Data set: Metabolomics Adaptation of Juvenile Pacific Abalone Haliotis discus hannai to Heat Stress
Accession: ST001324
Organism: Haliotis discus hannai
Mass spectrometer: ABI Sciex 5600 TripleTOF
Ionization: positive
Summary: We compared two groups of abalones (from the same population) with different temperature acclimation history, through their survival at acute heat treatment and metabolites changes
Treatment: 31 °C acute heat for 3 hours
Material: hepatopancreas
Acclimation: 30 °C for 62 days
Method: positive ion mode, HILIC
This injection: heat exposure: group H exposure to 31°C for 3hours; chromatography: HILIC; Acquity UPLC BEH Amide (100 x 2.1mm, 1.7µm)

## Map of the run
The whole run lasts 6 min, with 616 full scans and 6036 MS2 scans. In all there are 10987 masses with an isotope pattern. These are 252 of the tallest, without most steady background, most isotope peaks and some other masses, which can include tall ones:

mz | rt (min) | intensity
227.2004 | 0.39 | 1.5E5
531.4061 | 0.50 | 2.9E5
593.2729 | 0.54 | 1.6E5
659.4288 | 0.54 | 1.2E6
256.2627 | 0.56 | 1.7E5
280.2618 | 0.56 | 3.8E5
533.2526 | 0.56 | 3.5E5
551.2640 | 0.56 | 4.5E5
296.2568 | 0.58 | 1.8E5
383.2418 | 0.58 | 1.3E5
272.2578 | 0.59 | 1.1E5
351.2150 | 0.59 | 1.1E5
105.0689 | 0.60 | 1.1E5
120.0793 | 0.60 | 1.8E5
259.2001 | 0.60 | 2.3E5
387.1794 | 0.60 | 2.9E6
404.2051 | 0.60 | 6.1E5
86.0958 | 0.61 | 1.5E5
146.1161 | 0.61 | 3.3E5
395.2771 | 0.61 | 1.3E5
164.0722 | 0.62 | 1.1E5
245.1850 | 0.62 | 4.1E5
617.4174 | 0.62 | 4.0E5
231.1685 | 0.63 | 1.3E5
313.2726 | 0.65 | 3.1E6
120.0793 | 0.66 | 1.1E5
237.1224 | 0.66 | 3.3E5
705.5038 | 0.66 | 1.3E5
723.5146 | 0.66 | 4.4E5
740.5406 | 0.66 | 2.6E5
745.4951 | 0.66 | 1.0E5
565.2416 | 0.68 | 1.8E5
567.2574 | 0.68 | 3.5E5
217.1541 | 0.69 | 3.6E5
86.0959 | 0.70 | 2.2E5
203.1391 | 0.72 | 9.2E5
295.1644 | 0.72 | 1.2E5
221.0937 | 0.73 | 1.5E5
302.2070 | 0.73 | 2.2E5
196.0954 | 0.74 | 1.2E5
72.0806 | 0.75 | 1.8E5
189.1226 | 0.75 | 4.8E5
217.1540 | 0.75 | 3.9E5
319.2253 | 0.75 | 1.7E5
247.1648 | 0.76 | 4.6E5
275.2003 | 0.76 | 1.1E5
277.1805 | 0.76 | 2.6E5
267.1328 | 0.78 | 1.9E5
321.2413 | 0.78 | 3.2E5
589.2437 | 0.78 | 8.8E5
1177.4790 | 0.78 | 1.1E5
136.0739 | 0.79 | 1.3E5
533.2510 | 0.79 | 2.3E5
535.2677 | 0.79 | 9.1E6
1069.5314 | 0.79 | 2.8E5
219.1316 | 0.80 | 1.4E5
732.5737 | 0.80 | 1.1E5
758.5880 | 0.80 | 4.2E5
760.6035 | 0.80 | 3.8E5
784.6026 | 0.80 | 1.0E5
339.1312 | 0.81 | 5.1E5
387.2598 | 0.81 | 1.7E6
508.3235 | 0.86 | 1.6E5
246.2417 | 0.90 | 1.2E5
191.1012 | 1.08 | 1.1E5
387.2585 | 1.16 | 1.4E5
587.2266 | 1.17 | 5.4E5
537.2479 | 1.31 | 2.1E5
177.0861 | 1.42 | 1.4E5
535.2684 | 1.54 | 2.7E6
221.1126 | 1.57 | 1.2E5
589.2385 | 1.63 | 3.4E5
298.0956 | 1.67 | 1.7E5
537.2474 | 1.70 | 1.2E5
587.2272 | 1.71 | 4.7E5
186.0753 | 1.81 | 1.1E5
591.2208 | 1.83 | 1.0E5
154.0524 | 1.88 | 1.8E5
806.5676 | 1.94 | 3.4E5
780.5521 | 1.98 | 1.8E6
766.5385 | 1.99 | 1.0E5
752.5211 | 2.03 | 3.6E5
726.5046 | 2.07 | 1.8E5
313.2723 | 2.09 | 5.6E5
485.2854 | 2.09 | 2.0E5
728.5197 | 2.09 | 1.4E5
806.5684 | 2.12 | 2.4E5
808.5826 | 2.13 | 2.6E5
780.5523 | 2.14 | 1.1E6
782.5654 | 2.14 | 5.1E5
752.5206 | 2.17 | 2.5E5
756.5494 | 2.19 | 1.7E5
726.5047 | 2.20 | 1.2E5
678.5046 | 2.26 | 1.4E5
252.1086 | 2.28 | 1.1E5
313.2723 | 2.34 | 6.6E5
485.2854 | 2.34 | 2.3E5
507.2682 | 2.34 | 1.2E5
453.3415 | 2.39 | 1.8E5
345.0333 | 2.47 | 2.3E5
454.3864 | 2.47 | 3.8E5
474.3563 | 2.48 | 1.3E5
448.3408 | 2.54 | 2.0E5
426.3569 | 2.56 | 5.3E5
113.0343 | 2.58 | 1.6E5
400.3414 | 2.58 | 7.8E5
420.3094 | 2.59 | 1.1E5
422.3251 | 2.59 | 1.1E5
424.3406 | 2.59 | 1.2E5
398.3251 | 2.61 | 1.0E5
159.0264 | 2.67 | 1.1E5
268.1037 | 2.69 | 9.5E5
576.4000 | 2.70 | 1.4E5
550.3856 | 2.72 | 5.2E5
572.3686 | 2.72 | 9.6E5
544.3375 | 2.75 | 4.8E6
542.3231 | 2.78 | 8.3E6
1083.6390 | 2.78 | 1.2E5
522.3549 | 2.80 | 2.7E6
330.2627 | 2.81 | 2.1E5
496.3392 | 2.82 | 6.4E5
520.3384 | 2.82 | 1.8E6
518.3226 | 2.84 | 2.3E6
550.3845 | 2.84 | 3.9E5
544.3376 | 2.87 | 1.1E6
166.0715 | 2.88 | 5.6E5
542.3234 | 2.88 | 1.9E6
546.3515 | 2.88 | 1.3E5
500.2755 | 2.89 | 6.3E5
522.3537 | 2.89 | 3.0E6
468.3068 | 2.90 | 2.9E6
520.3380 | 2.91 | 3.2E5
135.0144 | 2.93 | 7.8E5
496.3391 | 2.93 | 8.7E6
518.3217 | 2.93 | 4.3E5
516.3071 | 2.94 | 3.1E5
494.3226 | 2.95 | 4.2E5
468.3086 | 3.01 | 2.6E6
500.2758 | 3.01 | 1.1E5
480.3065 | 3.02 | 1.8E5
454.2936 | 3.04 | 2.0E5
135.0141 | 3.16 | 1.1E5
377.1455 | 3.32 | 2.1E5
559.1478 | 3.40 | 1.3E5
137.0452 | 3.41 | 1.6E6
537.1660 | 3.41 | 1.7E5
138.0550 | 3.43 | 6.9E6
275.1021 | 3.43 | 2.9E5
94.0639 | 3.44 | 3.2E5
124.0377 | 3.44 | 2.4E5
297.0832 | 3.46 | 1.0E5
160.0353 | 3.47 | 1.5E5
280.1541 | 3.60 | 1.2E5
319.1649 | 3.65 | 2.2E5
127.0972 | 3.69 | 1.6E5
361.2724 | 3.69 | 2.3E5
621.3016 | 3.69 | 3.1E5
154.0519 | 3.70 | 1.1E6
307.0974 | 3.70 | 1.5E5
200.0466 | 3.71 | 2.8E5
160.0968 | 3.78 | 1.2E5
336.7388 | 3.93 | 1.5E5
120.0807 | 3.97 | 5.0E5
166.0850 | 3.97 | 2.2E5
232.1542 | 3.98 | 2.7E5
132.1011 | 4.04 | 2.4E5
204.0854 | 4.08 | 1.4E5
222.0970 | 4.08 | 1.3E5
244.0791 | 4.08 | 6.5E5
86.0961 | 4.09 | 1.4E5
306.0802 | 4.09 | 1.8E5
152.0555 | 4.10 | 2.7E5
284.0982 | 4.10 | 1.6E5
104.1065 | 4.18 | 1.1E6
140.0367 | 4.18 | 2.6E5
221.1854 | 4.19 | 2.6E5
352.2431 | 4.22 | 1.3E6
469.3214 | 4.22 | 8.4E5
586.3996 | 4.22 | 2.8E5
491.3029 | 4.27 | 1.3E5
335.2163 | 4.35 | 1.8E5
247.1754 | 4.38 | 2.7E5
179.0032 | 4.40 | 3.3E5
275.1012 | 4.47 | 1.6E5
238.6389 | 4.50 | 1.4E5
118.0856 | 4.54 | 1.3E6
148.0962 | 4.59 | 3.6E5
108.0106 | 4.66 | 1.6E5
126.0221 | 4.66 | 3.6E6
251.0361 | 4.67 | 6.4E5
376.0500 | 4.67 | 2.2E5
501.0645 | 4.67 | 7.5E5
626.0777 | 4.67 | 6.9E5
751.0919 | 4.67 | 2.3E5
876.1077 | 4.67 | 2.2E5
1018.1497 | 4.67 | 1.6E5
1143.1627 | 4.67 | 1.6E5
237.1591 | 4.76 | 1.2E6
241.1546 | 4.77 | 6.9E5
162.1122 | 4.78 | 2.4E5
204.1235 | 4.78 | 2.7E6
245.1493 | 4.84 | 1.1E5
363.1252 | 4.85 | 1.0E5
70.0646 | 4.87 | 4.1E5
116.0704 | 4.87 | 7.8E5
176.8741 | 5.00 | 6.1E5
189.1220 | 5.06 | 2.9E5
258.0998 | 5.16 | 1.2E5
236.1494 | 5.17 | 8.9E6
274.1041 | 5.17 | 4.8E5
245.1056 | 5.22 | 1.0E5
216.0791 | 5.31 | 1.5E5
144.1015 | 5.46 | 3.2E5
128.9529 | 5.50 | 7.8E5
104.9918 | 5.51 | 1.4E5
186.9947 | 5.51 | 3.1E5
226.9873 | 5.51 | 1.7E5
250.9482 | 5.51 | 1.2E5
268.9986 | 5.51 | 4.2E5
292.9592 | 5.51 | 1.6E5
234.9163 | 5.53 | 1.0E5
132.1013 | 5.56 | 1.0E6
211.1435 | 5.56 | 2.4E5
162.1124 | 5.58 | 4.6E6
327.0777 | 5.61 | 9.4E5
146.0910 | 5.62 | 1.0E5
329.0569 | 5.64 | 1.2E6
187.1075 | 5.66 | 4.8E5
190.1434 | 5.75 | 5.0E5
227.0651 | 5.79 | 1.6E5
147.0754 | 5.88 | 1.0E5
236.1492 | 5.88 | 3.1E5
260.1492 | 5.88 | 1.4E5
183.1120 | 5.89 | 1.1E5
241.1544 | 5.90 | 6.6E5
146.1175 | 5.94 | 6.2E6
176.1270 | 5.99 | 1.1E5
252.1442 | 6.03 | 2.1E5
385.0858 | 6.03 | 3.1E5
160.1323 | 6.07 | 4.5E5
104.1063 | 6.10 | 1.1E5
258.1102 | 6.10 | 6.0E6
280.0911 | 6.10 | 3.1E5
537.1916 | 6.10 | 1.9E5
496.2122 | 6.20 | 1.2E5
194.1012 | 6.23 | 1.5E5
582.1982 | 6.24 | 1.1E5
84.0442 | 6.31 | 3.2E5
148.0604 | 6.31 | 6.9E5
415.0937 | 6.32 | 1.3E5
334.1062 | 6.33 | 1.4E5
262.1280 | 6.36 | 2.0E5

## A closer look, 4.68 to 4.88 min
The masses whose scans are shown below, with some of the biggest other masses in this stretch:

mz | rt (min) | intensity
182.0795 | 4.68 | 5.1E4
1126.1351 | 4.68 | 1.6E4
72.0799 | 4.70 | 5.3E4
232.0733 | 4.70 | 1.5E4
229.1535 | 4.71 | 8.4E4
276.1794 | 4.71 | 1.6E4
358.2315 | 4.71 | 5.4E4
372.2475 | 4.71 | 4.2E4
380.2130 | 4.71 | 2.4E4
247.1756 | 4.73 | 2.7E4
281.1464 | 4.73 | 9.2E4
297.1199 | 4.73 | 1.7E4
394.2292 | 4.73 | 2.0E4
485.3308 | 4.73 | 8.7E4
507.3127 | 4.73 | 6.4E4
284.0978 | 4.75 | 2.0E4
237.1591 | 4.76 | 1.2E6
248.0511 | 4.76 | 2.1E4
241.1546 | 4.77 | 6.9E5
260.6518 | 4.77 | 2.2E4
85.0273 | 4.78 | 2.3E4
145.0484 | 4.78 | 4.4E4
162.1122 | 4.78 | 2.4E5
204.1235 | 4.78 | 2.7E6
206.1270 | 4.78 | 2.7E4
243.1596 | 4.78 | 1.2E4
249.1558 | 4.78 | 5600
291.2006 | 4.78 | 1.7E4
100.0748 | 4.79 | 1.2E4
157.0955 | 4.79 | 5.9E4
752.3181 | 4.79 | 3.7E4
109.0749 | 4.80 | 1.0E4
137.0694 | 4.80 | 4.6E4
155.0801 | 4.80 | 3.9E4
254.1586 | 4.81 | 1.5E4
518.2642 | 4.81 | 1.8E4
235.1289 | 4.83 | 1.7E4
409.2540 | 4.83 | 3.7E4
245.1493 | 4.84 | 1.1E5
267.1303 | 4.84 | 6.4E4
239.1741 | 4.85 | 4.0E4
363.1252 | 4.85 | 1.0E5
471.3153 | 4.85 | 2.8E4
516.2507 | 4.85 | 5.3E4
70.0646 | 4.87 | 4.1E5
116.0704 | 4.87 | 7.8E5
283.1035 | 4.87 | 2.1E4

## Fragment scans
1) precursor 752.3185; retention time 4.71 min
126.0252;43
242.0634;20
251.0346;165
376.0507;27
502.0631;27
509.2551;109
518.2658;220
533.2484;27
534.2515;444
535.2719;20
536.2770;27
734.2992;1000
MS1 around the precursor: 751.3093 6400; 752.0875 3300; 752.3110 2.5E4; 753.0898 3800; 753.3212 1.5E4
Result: Formula candidates: C47H46NO8+ 0.19. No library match.

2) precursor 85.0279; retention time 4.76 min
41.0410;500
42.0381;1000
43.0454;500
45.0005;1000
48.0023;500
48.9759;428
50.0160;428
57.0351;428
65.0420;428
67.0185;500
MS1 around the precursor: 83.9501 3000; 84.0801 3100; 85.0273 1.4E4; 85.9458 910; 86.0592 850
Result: Best ion formula, uncertain: C4H5O2+. Much of the strong signal is not assigned to this ion.

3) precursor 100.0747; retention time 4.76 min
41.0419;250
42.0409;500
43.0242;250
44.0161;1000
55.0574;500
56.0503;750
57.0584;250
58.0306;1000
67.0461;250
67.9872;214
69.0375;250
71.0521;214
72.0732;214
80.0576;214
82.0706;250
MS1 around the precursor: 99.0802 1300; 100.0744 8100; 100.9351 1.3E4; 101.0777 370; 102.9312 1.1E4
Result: By mass alone: 56.0503 C3H6N+. No formula scored well. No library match.

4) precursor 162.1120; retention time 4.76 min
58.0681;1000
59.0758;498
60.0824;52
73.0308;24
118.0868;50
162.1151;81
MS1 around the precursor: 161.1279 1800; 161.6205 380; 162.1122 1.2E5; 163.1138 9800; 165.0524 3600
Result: Best ion formula, uncertain: C7H16NO3+. The call may need more than this one scan. Much of the strong signal is not assigned to this ion.

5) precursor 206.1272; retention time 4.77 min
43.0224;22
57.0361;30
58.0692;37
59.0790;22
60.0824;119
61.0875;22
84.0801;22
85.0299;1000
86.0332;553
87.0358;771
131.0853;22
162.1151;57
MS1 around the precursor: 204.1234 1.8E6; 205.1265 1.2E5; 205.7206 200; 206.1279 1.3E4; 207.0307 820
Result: By mass alone: 60.0824 C3H10N+. No formula scored well. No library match.

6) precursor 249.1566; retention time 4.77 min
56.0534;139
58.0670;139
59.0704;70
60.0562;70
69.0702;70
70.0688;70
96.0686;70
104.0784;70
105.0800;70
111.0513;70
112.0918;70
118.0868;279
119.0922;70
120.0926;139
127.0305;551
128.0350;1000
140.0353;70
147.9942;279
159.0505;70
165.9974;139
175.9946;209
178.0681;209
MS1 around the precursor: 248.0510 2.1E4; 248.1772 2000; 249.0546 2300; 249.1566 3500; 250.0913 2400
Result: The ion is C12H22N2NaO2+. This ion alone may not settle the call.
Peak formulas, by exact mass:
  58.0670 C3H8N+
  69.0702 C5H9+
  118.0868 C5H12NO2+

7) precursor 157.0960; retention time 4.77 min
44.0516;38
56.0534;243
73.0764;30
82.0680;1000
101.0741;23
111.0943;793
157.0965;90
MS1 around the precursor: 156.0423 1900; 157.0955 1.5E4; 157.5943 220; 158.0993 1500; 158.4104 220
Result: The ion is C7H13N2O2+. This ion alone may not settle the call. Much of the strong signal is not assigned to this ion.

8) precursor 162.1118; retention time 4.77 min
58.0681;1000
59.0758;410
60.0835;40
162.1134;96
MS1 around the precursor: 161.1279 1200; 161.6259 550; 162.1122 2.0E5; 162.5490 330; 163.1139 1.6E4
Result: Best ion formula, uncertain: C7H16NO3+. The call may need more than this one scan. Much of the strong signal is not assigned to this ion.

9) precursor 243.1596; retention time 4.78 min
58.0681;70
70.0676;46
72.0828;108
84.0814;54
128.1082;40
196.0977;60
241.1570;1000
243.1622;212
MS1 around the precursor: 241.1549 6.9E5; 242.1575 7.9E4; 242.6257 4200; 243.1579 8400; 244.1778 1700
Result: By mass alone: 84.0814 C5H10N+, 72.0828 C4H10N+. No formula scored well. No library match.

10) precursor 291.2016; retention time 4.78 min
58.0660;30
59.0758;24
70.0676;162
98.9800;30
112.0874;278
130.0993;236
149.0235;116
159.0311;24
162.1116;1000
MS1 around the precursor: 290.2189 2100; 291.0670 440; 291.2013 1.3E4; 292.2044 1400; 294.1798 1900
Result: Formula candidates: C12H27N4O4+ 0.65. Top candidate: [M+H]+ of C12H26N4O4. Assuming C12H27N4O4+: assigned product ions: 149.0235 C8H5O3+, 130.0993 C5H12N3O+, 112.0874 C5H10N3+. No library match.

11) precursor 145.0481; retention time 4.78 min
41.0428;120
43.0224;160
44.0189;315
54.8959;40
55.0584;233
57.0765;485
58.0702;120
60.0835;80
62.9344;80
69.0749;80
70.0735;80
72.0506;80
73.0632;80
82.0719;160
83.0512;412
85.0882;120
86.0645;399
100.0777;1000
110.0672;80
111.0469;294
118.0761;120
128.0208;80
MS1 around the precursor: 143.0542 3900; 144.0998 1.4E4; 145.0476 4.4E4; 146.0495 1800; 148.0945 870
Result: No formula scored well. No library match.

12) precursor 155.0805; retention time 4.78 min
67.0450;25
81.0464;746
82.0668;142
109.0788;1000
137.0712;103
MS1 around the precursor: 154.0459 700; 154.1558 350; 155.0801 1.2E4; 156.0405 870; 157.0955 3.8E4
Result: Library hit: 3-(1H-imidazol-4-yl)-2-methylpropanoic acid; C7H10N2O2; [M+H]+; CC(Cc1cnc[nH]1)C(=O)O. A positional isomer or stereoisomer could give the same spectrum. (Azoles).
Peak formulas, by exact mass:
  81.0464 C4H5N2+ (C3H6O2 lost)
  82.0668 C5H8N+ (C2H3NO2 lost)
  137.0712 C7H9N2O+ (H2O lost)

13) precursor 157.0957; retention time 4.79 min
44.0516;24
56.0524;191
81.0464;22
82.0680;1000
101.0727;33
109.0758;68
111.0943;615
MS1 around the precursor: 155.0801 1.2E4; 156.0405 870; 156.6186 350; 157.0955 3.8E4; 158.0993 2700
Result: The ion is C7H13N2O2+. This ion alone may not settle the call. Much of the strong signal is not assigned to this ion.

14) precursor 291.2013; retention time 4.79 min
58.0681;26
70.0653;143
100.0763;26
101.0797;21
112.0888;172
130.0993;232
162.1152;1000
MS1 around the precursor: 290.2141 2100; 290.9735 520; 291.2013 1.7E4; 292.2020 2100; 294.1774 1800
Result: Formula candidates: C12H27N4O4+ 0.60. Top candidate: [M+H]+ of C12H26N4O4. Assuming C12H27N4O4+: peaks explained: 162.1152 C7H16NO3+, 130.0993 C5H12N3O+, 112.0888 C5H10N3+, 70.0653 C4H8N+. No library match.

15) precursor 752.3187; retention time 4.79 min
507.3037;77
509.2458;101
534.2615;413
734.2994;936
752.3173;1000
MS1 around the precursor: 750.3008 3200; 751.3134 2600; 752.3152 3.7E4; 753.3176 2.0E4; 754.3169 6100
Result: Formula candidates: C47H46NO8+ 0.16. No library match.

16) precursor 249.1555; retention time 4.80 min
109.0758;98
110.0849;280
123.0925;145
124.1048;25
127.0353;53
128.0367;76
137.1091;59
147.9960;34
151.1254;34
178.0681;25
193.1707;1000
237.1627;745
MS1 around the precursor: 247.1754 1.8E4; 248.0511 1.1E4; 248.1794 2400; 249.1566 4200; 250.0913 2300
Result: The ion is C12H22N2NaO2+. This ion alone may not settle the call.
Peak formulas, by exact mass:
  123.0925 C7H11N2+
  137.1091 C8H13N2+

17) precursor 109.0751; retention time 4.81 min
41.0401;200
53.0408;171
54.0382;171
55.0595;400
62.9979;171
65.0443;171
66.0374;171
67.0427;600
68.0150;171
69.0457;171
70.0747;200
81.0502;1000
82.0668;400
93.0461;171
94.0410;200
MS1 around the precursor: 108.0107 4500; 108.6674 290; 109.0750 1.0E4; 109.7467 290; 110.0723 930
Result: The ion is C6H9N2+. May be an in-source fragment. Much of the strong signal is not assigned to this ion.

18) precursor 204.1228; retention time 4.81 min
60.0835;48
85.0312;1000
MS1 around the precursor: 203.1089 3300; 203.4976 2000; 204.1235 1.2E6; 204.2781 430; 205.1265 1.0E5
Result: Best ion formula, uncertain: C9H18NO4+. The call may need more than this one scan. Much of the strong signal is not assigned to this ion.

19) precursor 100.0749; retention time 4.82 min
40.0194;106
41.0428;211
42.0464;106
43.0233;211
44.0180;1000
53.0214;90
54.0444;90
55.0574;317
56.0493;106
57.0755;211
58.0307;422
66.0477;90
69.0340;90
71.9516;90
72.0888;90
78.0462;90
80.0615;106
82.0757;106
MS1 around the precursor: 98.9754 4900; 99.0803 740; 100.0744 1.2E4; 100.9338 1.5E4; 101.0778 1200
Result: The ion is C5H10NO+. May be an in-source fragment. Much of the strong signal is not assigned to this ion.

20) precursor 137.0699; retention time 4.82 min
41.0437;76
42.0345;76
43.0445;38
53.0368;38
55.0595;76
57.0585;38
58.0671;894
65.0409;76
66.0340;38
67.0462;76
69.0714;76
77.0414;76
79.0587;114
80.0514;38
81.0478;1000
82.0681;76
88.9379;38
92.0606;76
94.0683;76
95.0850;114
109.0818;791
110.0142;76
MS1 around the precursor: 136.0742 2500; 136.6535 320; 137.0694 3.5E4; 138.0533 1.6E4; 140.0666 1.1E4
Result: Appears at about the same time as scan 12, and together they fit one molecule, C7H10N2O2, as [M+H]+ there and [M+H-H2O]+ here. The ion is then C7H9N2O+.

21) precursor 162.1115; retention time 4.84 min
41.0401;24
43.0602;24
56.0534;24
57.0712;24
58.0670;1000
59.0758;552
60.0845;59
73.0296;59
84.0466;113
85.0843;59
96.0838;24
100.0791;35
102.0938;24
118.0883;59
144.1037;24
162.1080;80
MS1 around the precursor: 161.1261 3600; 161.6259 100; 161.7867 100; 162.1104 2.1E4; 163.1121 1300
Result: By mass alone: 118.0883 C5H12NO2+. No formula scored well. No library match.

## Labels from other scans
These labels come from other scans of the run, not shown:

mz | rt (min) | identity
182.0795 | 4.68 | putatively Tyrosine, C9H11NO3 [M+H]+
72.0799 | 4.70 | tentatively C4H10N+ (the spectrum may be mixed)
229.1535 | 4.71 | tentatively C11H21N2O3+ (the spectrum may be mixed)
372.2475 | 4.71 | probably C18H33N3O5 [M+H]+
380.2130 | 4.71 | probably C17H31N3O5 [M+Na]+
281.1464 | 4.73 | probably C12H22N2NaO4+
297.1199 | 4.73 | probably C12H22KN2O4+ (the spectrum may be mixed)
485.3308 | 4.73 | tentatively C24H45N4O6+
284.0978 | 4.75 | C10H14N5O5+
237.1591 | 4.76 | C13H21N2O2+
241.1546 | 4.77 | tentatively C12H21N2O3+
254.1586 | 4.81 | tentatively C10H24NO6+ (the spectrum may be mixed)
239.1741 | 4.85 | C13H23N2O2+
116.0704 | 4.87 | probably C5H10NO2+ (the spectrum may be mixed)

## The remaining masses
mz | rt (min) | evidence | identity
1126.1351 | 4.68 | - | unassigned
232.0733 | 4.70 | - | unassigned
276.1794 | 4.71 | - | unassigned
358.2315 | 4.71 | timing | probably [M+H]+ of the molecule that gives 380.2130 (C17H31N3O5)
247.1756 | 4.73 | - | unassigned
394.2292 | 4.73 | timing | probably [M+Na]+ of the molecule that gives 372.2475 (C18H33N3O5)
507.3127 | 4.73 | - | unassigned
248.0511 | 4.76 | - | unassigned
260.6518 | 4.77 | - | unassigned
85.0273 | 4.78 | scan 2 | tentatively C4H5O2+ (the spectrum may be mixed)
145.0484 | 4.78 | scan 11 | unassigned
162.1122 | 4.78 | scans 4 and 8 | tentatively C7H16NO3+ (the spectrum may be mixed)
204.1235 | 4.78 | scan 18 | tentatively C9H18NO4+ (the spectrum may be mixed)
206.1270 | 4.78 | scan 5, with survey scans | probably an isotope peak of 204.1235
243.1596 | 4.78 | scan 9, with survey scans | probably an isotope peak of 241.1546
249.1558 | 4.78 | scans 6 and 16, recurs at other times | probably C12H22N2NaO2+ (perhaps background, or a peak's tail)
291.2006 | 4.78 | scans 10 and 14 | unassigned
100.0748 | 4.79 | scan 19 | probably C5H10NO+ (the spectrum may be mixed)
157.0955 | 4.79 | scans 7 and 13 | probably C7H13N2O2+ (the spectrum may be mixed)
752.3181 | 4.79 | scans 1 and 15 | unassigned
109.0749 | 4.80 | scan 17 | probably C6H9N2+ (the spectrum may be mixed)
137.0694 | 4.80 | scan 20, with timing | probably [M+H-H2O]+ of the molecule that gives 155.0801 (putatively 3-(1H-imidazol-4-yl)-2-methylpropanoic acid)
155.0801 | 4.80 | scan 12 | putatively 3-(1H-imidazol-4-yl)-2-methylpropanoic acid, C7H10N2O2 [M+H]+
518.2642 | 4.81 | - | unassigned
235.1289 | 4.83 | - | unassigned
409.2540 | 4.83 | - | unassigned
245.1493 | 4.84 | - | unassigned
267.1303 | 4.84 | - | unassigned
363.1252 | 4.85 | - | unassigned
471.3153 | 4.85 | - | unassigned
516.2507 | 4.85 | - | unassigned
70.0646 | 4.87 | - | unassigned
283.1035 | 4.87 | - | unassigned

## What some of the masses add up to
- At 4.71 min, 2 masses probably come from one molecule, C18H33N3O5: 372.2475 [M+H]+ and 394.2292 [M+Na]+.
- At 4.71 min, 2 masses probably come from one molecule, C17H31N3O5: 380.2130 [M+Na]+ and 358.2315 [M+H]+.
- At 4.80 min, 2 masses probably come from one molecule, putatively 3-(1H-imidazol-4-yl)-2-methylpropanoic acid (C7H10N2O2): 155.0801 [M+H]+ and 137.0694 [M+H-H2O]+.